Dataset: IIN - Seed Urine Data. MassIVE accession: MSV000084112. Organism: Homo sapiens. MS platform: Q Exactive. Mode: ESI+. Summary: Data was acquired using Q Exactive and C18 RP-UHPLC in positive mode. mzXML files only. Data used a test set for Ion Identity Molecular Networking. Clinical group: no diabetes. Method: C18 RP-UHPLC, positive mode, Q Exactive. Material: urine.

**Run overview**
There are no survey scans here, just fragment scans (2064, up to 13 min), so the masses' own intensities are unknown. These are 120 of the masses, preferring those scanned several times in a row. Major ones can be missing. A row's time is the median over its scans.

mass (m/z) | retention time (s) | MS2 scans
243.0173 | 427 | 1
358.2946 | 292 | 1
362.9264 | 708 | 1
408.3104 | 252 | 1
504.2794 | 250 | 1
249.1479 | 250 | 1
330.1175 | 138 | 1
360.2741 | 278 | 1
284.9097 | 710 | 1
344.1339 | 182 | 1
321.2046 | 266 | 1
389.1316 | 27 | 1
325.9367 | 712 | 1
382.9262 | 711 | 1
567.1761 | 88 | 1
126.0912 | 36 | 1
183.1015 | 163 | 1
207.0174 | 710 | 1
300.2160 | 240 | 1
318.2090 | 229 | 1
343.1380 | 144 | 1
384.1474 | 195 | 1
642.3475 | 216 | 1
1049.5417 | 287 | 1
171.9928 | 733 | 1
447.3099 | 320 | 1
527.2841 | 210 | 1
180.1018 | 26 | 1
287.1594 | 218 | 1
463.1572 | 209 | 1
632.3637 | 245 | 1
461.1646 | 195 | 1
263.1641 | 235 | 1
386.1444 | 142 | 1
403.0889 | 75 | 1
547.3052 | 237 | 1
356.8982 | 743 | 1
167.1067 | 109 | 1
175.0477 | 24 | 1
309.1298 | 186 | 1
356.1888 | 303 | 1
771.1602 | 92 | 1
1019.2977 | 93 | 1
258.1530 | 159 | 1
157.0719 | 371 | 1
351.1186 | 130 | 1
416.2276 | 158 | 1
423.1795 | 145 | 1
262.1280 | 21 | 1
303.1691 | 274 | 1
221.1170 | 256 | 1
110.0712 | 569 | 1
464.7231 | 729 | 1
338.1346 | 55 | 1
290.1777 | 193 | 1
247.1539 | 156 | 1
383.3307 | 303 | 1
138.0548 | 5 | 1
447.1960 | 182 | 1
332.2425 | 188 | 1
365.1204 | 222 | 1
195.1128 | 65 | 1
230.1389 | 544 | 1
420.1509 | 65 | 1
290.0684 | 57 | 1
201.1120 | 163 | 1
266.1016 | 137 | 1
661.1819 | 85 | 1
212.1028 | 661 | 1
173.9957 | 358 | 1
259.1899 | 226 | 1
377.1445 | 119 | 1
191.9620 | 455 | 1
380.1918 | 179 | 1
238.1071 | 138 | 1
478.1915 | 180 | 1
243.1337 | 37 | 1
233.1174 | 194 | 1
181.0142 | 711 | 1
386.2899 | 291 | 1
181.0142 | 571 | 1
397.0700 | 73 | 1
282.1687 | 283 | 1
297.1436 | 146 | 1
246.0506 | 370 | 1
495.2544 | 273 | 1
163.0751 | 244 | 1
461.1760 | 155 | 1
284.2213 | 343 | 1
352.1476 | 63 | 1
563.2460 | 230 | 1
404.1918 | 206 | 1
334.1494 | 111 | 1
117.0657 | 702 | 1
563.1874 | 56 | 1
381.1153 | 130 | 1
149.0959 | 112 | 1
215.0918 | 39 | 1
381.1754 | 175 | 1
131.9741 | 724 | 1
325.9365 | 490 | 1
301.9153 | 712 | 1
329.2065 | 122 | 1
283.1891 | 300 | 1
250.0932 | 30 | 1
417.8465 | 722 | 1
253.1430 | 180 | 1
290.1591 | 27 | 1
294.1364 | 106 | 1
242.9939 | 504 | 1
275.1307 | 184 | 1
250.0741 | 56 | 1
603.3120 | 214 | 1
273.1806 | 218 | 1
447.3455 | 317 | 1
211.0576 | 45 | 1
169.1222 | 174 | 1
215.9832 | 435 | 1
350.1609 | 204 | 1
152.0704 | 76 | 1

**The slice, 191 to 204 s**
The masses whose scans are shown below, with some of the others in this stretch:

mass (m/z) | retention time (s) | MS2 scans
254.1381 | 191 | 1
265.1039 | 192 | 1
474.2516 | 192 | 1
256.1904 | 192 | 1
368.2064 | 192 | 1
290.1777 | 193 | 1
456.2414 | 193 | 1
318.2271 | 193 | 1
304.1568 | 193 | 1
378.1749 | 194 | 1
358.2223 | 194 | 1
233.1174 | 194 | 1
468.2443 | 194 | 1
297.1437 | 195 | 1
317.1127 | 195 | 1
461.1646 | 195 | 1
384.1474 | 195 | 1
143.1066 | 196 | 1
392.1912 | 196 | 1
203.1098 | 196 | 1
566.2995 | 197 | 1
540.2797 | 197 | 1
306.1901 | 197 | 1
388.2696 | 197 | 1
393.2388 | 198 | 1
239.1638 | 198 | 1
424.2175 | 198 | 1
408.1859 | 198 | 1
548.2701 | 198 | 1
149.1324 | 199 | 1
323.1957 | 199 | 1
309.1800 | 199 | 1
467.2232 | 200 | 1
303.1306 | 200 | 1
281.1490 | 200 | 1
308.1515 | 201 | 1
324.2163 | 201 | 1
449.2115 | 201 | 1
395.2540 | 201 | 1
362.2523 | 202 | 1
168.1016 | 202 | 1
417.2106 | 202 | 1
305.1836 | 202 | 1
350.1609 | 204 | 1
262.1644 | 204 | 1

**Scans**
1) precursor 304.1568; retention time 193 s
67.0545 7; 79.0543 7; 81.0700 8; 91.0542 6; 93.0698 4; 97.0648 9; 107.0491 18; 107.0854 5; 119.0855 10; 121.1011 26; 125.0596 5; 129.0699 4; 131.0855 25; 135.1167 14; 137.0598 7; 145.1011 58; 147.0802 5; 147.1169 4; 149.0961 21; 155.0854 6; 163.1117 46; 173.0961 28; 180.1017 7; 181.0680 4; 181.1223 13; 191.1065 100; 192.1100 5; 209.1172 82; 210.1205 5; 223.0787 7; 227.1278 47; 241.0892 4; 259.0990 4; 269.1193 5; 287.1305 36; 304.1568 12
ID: The ion is best explained as C14H26NO4S+.
Peak assignments: 67.0545 C5H7+; 79.0543 C6H7+; 81.0700 C6H9+; 91.0542 C7H7+; 93.0698 C7H9+; 97.0648 C6H9O+; 107.0491 C7H7O+; 107.0854 C8H11+ loss of C6H15NO4S; 119.0855 C9H11+; 121.1011 C9H13+ loss of C5H13NO4S; 125.0596 C7H9O2+ loss of C7H17NO2S; 129.0699 C10H9+; 131.0855 C10H11+; 135.1167 C10H15+ loss of C4H11NO4S; 137.0598 C8H9O2+; 145.1011 C11H13+; 147.0802 C10H11O+; 149.0961 C10H13O+; 155.0854 C12H11+; 163.1117 C11H15O+; 173.0961 C12H13O+; 180.1017 C10H14NO2+; 181.1223 C11H17O2+ loss of C3H9NO2S; 191.1065 C12H15O2+; 209.1172 C12H17O3+; 223.0787 C12H15O2S+; 227.1278 C12H19O4+ loss of C2H7NS; 241.0892 C12H17O3S+; 259.0990 C12H19O4S+ loss of C2H7N; 269.1193 C14H21O3S+ loss of H2O + NH3; 287.1305 C14H23O4S+ loss of NH3; 304.1568 precursor

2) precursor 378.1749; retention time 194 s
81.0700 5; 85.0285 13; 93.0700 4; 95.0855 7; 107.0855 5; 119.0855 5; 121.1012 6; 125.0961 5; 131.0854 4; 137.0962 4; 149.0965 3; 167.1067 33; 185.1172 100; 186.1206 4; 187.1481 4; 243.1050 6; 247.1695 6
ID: C16H28NO9+; most likely C16H24O9 as [M+NH4]+. No structure assigned. Estimated probability 0.79.
Peak assignments: 81.0700 C6H9+; 85.0285 C4H5O2+; 95.0855 C7H11+; 107.0855 C8H11+; 119.0855 C9H11+; 121.1012 C9H13+; 125.0961 C8H13O+; 131.0854 C10H11+; 167.1067 C10H15O2+; 185.1172 C10H17O3+ loss of C6H11NO6; 187.1481 C14H19+

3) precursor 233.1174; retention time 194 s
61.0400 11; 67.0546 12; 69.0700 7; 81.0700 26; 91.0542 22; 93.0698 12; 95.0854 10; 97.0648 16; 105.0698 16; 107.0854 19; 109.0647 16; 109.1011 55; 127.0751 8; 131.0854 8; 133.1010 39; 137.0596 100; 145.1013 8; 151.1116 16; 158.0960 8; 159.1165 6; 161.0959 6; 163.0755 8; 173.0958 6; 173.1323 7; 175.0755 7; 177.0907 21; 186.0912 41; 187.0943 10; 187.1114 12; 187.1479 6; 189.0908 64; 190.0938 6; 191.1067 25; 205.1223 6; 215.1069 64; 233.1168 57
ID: The ion is C14H17O3+. Estimated probability 1.00.
Peak assignments: 67.0546 C5H7+ loss of C9H10O3; 69.0700 C5H9+ loss of C9H8O3; 81.0700 C6H9+ loss of C8H8O3; 91.0542 C7H7+ loss of C7H10O3; 93.0698 C7H9+ loss of C7H8O3; 95.0854 C7H11+ loss of C7H6O3; 97.0648 C6H9O+ loss of C8H8O2; 105.0698 C8H9+ loss of C6H8O3; 107.0854 C8H11+ loss of C6H6O3; 109.0647 C7H9O+ loss of C7H8O2; 109.1011 C8H13+ loss of C6H4O3; 127.0751 C7H11O2+ loss of C7H6O; 131.0854 C10H11+ loss of C4H6O3; 133.1010 C10H13+ loss of C4H4O3; 137.0596 C8H9O2+ loss of C6H8O; 145.1013 C11H13+ loss of C3H4O3; 151.1116 C10H15O+ loss of C4H2O2; 159.1165 C12H15+ loss of C2H2O3; 161.0959 C11H13O+ loss of C3H4O2; 163.0755 C10H11O2+ loss of C4H6O; 173.0958 C12H13O+ loss of C2H4O2; 175.0755 C11H11O2+ loss of C3H6O; 177.0907 C11H13O2+ loss of C3H4O; 187.1114 C13H15O+ loss of CH2O2; 189.0908 C12H13O2+ loss of C2H4O; 191.1067 C12H15O2+ loss of C2H2O; 205.1223 C13H17O2+ loss of CO; 215.1069 C14H15O2+ loss of H2O; 233.1168 precursor

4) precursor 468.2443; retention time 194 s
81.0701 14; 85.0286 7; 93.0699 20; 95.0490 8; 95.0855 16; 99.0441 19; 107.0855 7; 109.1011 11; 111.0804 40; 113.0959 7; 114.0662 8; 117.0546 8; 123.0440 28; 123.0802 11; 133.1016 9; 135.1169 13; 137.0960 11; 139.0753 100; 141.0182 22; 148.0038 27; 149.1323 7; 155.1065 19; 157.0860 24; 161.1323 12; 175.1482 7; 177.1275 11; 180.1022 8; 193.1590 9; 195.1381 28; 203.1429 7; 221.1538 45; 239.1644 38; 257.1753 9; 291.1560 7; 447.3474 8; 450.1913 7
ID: The ion is C20H38NO11+. Estimated probability 0.99.
Peak assignments: 81.0701 C6H9+; 85.0286 C4H5O2+; 93.0699 C7H9+; 95.0490 C6H7O+; 95.0855 C7H11+; 99.0441 C5H7O2+; 107.0855 C8H11+; 109.1011 C8H13+; 111.0804 C7H11O+; 113.0959 C7H13O+; 117.0546 C5H9O3+; 123.0440 C7H7O2+; 123.0802 C8H11O+; 133.1016 C10H13+; 135.1169 C10H15+; 137.0960 C9H13O+; 139.0753 C8H11O2+; 141.0182 C6H5O4+; 149.1323 C11H17+; 155.1065 C9H15O2+; 157.0860 C8H13O3+; 161.1323 C12H17+; 175.1482 C13H19+; 177.1275 C12H17O+; 180.1022 C10H14NO2+; 193.1590 C13H21O+; 195.1381 C12H19O2+; 203.1429 C14H19O+; 221.1538 C14H21O2+; 239.1644 C14H23O3+; 257.1753 C14H25O4+

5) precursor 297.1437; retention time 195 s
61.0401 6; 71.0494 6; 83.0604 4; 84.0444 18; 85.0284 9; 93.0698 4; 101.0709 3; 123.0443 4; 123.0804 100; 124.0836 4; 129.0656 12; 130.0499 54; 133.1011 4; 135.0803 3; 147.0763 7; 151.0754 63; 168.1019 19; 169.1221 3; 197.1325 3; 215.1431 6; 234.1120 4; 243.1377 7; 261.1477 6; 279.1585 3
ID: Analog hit: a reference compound | CC=CC=CC(=O)NC(CCC(N)=O)C(=O)O | [M+H]+ | delta +56.0262 | +C3H4O. 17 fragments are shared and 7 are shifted. That gives C14H20N2O5 ([M+H]+). The link is tentative.
Peak assignments: 71.0494 C4H7O+; 83.0604 C4H7N2+; 84.0444 C4H6NO+; 85.0284 C4H5O2+; 101.0709 C4H9N2O+ loss of C10H12O4; 123.0443 C7H7O2+ loss of C7H14N2O3; 123.0804 C8H11O+ loss of C6H10N2O4; 129.0656 C5H9N2O2+ loss of C9H12O3; 130.0499 C5H8NO3+ loss of C9H13NO2; 135.0803 C9H11O+ loss of C5H10N2O4; 147.0763 C5H11N2O3+ loss of C9H10O2; 151.0754 C9H11O2+ loss of C5H10N2O3; 168.1019 C9H14NO2+ loss of C5H7NO3

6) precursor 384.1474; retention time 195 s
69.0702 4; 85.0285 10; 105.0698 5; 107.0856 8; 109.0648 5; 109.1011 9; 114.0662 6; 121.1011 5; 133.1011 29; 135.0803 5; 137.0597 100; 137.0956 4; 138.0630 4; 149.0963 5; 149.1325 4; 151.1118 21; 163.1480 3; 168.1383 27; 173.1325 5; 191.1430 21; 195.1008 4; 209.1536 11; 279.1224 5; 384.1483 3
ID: Fragments with one fitting formula: 173.1325 C13H17+, 168.1383 C10H18NO+, 151.1118 C10H15O+, 149.0963 C10H13O+, 135.0803 C9H11O+, 133.1011 C10H13+, 114.0662 C4H8N3O+, 109.1011 C8H13+, 109.0648 C7H9O+, 107.0856 C8H11+, 105.0698 C8H9+, 85.0285 C4H5O2+. Ranked ion formulas (unconfirmed): C18H26NO6S+, score 0.46. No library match.

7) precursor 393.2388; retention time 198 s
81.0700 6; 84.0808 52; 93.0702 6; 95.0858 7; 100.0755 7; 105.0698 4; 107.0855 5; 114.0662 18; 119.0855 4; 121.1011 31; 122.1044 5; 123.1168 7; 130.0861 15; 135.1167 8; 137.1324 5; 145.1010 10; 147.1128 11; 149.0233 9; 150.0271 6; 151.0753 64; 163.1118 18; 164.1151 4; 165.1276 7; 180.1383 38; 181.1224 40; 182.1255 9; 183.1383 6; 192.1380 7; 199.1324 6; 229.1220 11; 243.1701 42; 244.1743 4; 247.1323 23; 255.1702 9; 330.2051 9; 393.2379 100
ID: C21H33N2O5+; most likely C21H32N2O5 as [M+H]+. No structure assigned. Estimated probability 0.74.
Peak assignments: 81.0700 C6H9+; 84.0808 C5H10N+; 93.0702 C7H9+; 95.0858 C7H11+; 100.0755 C5H10NO+; 105.0698 C8H9+; 107.0855 C8H11+; 119.0855 C9H11+; 121.1011 C9H13+; 123.1168 C9H15+; 130.0861 C6H12NO2+; 135.1167 C10H15+; 137.1324 C10H17+; 145.1010 C11H13+; 147.1128 C6H15N2O2+; 149.0233 C8H5O3+; 151.0753 C9H11O2+; 163.1118 C11H15O+; 165.1276 C11H17O+; 180.1383 C11H18NO+; 181.1224 C11H17O2+; 183.1383 C11H19O2+; 192.1380 C12H18NO+; 199.1324 C11H19O3+ loss of C10H14N2O2; 229.1220 C15H17O2+ loss of C6H16N2O3; 243.1701 C12H23N2O3+ loss of C9H10O2; 247.1323 C15H19O3+ loss of C6H14N2O2; 255.1702 C13H23N2O3+ loss of C8H10O2; 330.2051 C20H28NO3+ loss of CH5NO2; 393.2379 precursor

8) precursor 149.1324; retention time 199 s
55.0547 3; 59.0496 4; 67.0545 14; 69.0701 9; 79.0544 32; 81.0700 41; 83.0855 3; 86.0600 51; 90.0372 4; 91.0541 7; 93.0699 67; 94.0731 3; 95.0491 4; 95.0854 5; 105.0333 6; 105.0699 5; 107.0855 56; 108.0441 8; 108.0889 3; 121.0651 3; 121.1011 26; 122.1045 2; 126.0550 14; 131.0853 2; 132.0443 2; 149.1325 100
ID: The ion is C11H17+. Estimated probability 1.00.
Peak assignments: 55.0547 C4H7+ loss of C7H10; 67.0545 C5H7+ loss of C6H10; 69.0701 C5H9+ loss of C6H8; 79.0544 C6H7+ loss of C5H10; 81.0700 C6H9+ loss of C5H8; 83.0855 C6H11+ loss of C5H6; 91.0541 C7H7+ loss of C4H10; 93.0699 C7H9+ loss of C4H8; 95.0854 C7H11+ loss of C4H6; 105.0699 C8H9+ loss of C3H8; 107.0855 C8H11+ loss of C3H6; 121.1011 C9H13+ loss of C2H4; 149.1325 precursor

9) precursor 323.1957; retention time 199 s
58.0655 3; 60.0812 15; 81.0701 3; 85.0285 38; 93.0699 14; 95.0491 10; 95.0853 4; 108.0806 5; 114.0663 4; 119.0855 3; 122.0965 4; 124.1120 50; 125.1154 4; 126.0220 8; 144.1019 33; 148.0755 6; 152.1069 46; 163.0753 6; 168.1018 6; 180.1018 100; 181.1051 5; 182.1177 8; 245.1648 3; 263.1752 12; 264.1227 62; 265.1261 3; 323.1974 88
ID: C17H27N2O4+; most likely C17H26N2O4 as [M+H]+. No structure assigned. Estimated probability 0.78.
Ranked candidates for C17H26N2O4 [M+H]+: CCCCc1ccc(C(=O)OC(CC(=O)[O-])C[N+](C)(C)C)nc1 (in silico), p=17%; other, p=83%
Peak assignments: 60.0812 C3H10N+; 85.0285 C4H5O2+; 93.0699 C7H9+; 95.0491 C6H7O+; 95.0853 C7H11+; 108.0806 C7H10N+; 124.1120 C8H14N+ loss of C9H13NO4; 144.1019 C7H14NO2+ loss of C10H13NO2; 148.0755 C9H10NO+ loss of C8H17NO3; 152.1069 C9H14NO+ loss of C8H13NO3; 163.0753 C10H11O2+ loss of C7H16N2O2; 168.1018 C9H14NO2+ loss of C8H13NO2; 180.1018 C10H14NO2+ loss of C7H13NO2; 182.1177 C10H16NO2+ loss of C7H11NO2; 263.1752 C15H23N2O2+ loss of C2H4O2; 264.1227 C14H18NO4+ loss of C3H9N; 323.1974 precursor

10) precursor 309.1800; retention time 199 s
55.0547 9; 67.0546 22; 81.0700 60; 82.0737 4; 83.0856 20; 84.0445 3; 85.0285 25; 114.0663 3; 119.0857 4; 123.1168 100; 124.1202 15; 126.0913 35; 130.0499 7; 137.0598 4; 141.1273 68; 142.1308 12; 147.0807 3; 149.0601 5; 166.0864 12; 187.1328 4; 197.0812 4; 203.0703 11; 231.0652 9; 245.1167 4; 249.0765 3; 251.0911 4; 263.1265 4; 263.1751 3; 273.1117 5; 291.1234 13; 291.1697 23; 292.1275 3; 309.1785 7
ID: Ion formula probably C16H25N2O4+. Estimated probability 0.90.
Peak assignments: 55.0547 C4H7+; 67.0546 C5H7+; 81.0700 C6H9+; 83.0856 C6H11+; 85.0285 C4H5O2+; 119.0857 C9H11+ loss of C7H14N2O4; 123.1168 C9H15+ loss of C7H10N2O4; 126.0913 C7H12NO+ loss of C9H13NO3; 130.0499 C5H8NO3+ loss of C11H17NO; 141.1273 C9H17O+ loss of C7H8N2O3; 149.0601 C9H9O2+ loss of C7H16N2O2; 166.0864 C9H12NO2+ loss of C7H13NO2; 187.1328 C10H19O3+ loss of C6H6N2O; 197.0812 C10H13O4+ loss of C6H12N2; 245.1167 C15H17O3+; 291.1697 C16H23N2O3+ loss of H2O; 309.1785 precursor

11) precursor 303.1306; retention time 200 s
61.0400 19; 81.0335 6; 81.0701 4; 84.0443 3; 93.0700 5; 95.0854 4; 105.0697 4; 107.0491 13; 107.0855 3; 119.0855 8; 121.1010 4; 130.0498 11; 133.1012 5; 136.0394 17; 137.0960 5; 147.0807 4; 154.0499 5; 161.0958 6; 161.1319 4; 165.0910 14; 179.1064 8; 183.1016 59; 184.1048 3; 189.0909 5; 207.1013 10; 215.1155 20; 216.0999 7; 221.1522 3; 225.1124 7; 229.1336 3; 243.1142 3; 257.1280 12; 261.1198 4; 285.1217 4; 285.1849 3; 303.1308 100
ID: The ion is C14H20N2NaO4+. Estimated probability 0.95. Likely class: Carboxylic acids and derivatives. Another ion of the same compound would help confirm this.
Peak assignments: 81.0335 C5H5O+; 81.0701 C6H9+; 84.0443 C4H6NO+; 93.0700 C7H9+; 95.0854 C7H11+; 105.0697 C8H9+ loss of C6H11N2NaO4; 107.0491 C7H7O+ loss of C7H13N2NaO3; 107.0855 C8H11+ loss of C6H9N2NaO4; 119.0855 C9H11+ loss of C5H9N2NaO4; 121.1010 C9H13+ loss of C5H7N2NaO4; 130.0498 C5H8NO3+ loss of C9H12NNaO; 133.1012 C10H13+ loss of C4H7N2NaO4; 136.0394 C7H6NO2+ loss of C7H14NNaO2; 137.0960 C9H13O+ loss of C5H7N2NaO3; 147.0807 C10H11O+ loss of C4H9N2NaO3; 154.0499 C7H8NO3+ loss of C7H12NNaO; 161.0958 C11H13O+ loss of C3H7N2NaO3; 161.1319 C12H17+ loss of C2H3N2NaO4; 165.0910 C10H13O2+ loss of C4H7N2NaO2; 179.1064 C11H15O2+ loss of C3H5N2NaO2; 183.1016 C10H15O3+ loss of C4H5N2NaO; 189.0909 C12H13O2+ loss of C2H7N2NaO2; 207.1013 C12H15O3+ loss of C2H5N2NaO; 215.1155 C11H16N2NaO+ loss of C3H4O3; 216.0999 C11H15NNaO2+ loss of C3H5NO2; 225.1124 C12H17O4+ loss of C2H3N2Na; 229.1336 C14H17N2O+; 261.1198 C12H18N2NaO3+ loss of C2H2O; 285.1217 C14H18N2NaO3+ loss of H2O; 303.1308 precursor

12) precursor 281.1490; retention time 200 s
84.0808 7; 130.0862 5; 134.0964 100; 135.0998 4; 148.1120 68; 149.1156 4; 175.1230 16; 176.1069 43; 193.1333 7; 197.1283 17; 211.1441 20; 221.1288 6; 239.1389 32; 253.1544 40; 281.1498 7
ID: C14H21N2O4+; most likely C14H20N2O4 as [M+H]+. No structure assigned. Estimated probability 0.72. Likely class: Carboxylic acids and derivatives.
Ranked candidates for C14H20N2O4 [M+H]+: CC(=O)NC(CCCCn1c(C)ccc1C=O)C(=O)O (in silico), p=14%; CC(=O)NC1C=CC(CCC(NC(C)=O)C(=O)O)C=C1, p=9%; CC(=O)NC(CCCCn1cccc1C(C)=O)C(=O)O (in silico), p=4%; other, p=73%
Peak assignments: 84.0808 C5H10N+ loss of C9H11NO4; 130.0862 C6H12NO2+ loss of C8H9NO2; 134.0964 C9H12N+ loss of C5H9NO4; 148.1120 C10H14N+ loss of C4H7NO4; 175.1230 C11H15N2+ loss of C3H6O4; 176.1069 C11H14NO+ loss of C3H7NO3; 193.1333 C11H17N2O+ loss of C3H4O3; 197.1283 C10H17N2O2+ loss of C4H4O2; 211.1441 C11H19N2O2+ loss of C3H2O2; 221.1288 C12H17N2O2+ loss of C2H4O2; 239.1389 C12H19N2O3+ loss of C2H2O; 253.1544 C13H21N2O3+ loss of CO; 281.1498 precursor

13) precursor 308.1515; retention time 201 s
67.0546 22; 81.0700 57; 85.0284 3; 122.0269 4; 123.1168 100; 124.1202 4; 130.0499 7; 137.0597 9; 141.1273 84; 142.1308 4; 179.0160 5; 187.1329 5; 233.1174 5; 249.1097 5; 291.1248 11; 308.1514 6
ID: The ion is C13H26NO5S+. Estimated probability 0.95.
Peak assignments: 67.0546 C5H7+; 81.0700 C6H9+; 122.0269 C3H8NO2S+ loss of C10H18O3; 123.1168 C9H15+ loss of C4H11NO5S; 130.0499 C5H8NO3+ loss of C8H18O2S; 137.0597 C8H9O2+; 141.1273 C9H17O+ loss of C4H9NO4S; 187.1329 C10H19O3+ loss of C3H7NO2S; 291.1248 C13H23O5S+ loss of NH3; 308.1514 precursor

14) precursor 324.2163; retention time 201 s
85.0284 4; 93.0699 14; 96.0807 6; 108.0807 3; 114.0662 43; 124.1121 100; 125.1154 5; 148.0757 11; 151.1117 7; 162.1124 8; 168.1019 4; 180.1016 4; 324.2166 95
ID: Ion formula probably C18H30NO4+. The call may need more than this one scan. Estimated probability 0.58.
Peak assignments: 93.0699 C7H9+; 151.1117 C10H15O+ loss of C8H15NO3; 162.1124 C7H16NO3+ loss of C11H14O; 180.1016 C10H14NO2+ loss of C8H16O2; 324.2166 precursor

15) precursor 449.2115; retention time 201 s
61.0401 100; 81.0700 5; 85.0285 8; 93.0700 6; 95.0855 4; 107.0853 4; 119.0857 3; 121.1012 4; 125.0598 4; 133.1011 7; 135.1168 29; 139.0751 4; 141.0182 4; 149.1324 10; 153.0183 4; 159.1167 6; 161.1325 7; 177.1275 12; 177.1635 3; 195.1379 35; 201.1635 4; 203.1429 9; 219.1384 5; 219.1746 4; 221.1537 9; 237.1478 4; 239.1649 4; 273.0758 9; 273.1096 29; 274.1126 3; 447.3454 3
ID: The ion is C19H33N2O10+. Another ion of the same compound would help confirm this. Estimated probability 0.93.
Peak assignments: 81.0700 C6H9+; 85.0285 C4H5O2+; 93.0700 C7H9+; 125.0598 C7H9O2+; 133.1011 C10H13+; 135.1168 C10H15+; 141.0182 C6H5O4+; 149.1324 C11H17+; 159.1167 C12H15+; 161.1325 C12H17+; 177.1275 C12H17O+; 195.1379 C12H19O2+; 203.1429 C14H19O+; 219.1384 C14H19O2+; 221.1537 C14H21O2+

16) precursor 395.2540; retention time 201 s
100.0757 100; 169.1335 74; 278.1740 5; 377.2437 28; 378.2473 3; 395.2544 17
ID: Ion formula probably C21H35N2O5+. Estimated probability 0.73.
Peak assignments: 100.0757 C5H10NO+; 169.1335 C9H17N2O+; 278.1740 C16H24NO3+ loss of C5H11NO2; 377.2437 C21H33N2O4+ loss of H2O; 395.2544 precursor

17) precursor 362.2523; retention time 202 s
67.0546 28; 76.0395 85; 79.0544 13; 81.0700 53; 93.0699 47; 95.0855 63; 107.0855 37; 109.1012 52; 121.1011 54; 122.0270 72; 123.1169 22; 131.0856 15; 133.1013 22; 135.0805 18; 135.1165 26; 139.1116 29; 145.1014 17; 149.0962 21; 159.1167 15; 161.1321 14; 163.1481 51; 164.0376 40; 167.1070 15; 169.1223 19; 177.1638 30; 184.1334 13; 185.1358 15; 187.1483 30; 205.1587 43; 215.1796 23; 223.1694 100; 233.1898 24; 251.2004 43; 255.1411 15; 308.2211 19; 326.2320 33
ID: C18H36NO6+; most likely C18H35NO6 as [M+H]+. No structure assigned. Estimated probability 0.91. Likely class: Carboxylic acids and derivatives.
Ranked candidates for C18H35NO6 [M+H]+: O=C(O)CNC(=O)CCCCCCCC(O)C(O)CCCCCCO (in silico), p=16%; other, p=84%
Peak assignments: 67.0546 C5H7+; 76.0395 C2H6NO2+; 79.0544 C6H7+; 81.0700 C6H9+; 93.0699 C7H9+; 95.0855 C7H11+; 107.0855 C8H11+; 109.1012 C8H13+; 121.1011 C9H13+; 123.1169 C9H15+; 131.0856 C10H11+; 133.1013 C10H13+; 135.0805 C9H11O+; 135.1165 C10H15+; 139.1116 C9H15O+; 145.1014 C11H13+; 149.0962 C10H13O+; 159.1167 C12H15+; 161.1321 C12H17+; 163.1481 C12H19+; 167.1070 C10H15O2+; 169.1223 C10H17O2+ loss of C8H19NO4; 177.1638 C13H21+; 184.1334 C10H18NO2+ loss of C8H18O4; 187.1483 C14H19+; 215.1796 C16H23+; 233.1898 C16H25O+; 251.2004 C16H27O2+; 308.2211 C18H30NO3+ loss of 3 H2O; 326.2320 C18H32NO4+ loss of 2 H2O

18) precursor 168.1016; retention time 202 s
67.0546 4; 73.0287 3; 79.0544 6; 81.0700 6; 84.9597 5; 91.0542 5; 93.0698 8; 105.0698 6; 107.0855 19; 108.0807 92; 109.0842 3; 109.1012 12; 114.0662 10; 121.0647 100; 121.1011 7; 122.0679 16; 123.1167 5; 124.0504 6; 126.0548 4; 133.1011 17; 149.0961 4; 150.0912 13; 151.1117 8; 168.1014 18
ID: The ion is C9H14NO2+. Estimated probability 0.99.
Peak assignments: 67.0546 C5H7+ loss of C4H7NO2; 79.0544 C6H7+ loss of C3H7NO2; 81.0700 C6H9+ loss of C3H5NO2; 91.0542 C7H7+ loss of C2H7NO2; 93.0698 C7H9+ loss of C2H5NO2; 105.0698 C8H9+ loss of CH5NO2; 107.0855 C8H11+ loss of CH3NO2; 108.0807 C7H10N+ loss of C2H4O2; 109.1012 C8H13+ loss of CHNO2; 121.0647 C8H9O+ loss of CH5NO; 150.0912 C9H12NO+ loss of H2O; 168.1014 precursor

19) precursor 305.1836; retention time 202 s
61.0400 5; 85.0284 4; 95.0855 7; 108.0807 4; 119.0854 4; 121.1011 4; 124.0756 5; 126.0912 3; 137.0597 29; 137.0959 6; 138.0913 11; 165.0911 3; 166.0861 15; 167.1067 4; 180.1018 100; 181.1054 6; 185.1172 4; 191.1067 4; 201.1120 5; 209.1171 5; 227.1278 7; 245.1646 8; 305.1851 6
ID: The ion is C17H25N2O3+. Estimated probability 0.98.
Peak assignments: 95.0855 C7H11+; 108.0807 C7H10N+ loss of C10H15NO3; 119.0854 C9H11+ loss of C8H14N2O3; 124.0756 C7H10NO+ loss of C10H15NO2; 137.0597 C8H9O2+ loss of C9H16N2O; 137.0959 C9H13O+ loss of C8H12N2O2; 138.0913 C8H12NO+ loss of C9H13NO2; 166.0861 C9H12NO2+ loss of C8H13NO; 167.1067 C10H15O2+ loss of C7H10N2O; 180.1018 C10H14NO2+ loss of C7H11NO; 191.1067 C12H15O2+ loss of C5H10N2O; 209.1171 C12H17O3+ loss of C5H8N2; 245.1646 C15H21N2O+ loss of C2H4O2; 305.1851 precursor

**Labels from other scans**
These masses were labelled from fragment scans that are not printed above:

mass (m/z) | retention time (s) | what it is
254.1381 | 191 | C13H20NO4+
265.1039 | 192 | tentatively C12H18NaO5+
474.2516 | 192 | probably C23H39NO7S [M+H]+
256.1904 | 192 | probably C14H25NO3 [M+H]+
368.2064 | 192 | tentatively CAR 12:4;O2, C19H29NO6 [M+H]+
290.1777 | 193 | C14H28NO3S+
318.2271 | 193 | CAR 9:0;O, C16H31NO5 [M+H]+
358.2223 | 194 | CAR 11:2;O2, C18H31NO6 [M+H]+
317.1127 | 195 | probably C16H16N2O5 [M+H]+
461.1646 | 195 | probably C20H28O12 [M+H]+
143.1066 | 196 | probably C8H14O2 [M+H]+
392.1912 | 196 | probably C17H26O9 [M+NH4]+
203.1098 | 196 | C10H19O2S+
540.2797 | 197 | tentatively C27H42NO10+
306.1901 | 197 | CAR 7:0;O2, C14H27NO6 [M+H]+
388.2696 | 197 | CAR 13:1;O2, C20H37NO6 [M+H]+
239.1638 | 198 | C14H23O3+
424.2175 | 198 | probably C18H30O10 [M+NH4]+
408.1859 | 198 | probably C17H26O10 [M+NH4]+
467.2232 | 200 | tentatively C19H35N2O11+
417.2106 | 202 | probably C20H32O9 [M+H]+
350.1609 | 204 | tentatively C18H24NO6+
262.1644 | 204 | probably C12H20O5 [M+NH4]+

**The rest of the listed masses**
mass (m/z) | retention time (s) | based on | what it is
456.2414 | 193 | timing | probably [M+H-H2O]+ of the molecule that gives 474.2516 (C23H39NO7S)
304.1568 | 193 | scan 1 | C14H26NO4S+
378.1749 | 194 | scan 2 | probably C16H24O9 [M+NH4]+
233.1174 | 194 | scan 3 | C14H17O3+
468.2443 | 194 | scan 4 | C20H38NO11+
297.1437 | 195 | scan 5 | probably C14H20N2O5 [M+H]+
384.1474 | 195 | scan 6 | unknown
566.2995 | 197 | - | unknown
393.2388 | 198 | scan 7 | probably C21H32N2O5 [M+H]+
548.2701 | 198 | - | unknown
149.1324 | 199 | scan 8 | C11H17+
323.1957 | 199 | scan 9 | probably C17H26N2O4 [M+H]+
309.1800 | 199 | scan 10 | tentatively C16H25N2O4+
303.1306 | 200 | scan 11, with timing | probably [M+Na]+ of the molecule that gives 281.1490 (C14H20N2O4)
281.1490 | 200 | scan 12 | probably C14H20N2O4 [M+H]+
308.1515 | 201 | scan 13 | C13H26NO5S+
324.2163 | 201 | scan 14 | tentatively C18H30NO4+
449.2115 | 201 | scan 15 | probably C19H33N2O10+
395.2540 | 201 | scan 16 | tentatively C21H35N2O5+
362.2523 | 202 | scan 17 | probably C18H35NO6 [M+H]+
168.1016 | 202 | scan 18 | C9H14NO2+
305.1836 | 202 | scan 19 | C17H25N2O3+

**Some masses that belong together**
- At 192 s, 2 masses probably come from one molecule, C23H39NO7S: 474.2516 [M+H]+ and 456.2414 [M+H-H2O]+.
- At 200 s, 2 masses probably come from one molecule, C14H20N2O4: 281.1490 [M+H]+ and 303.1306 [M+Na]+.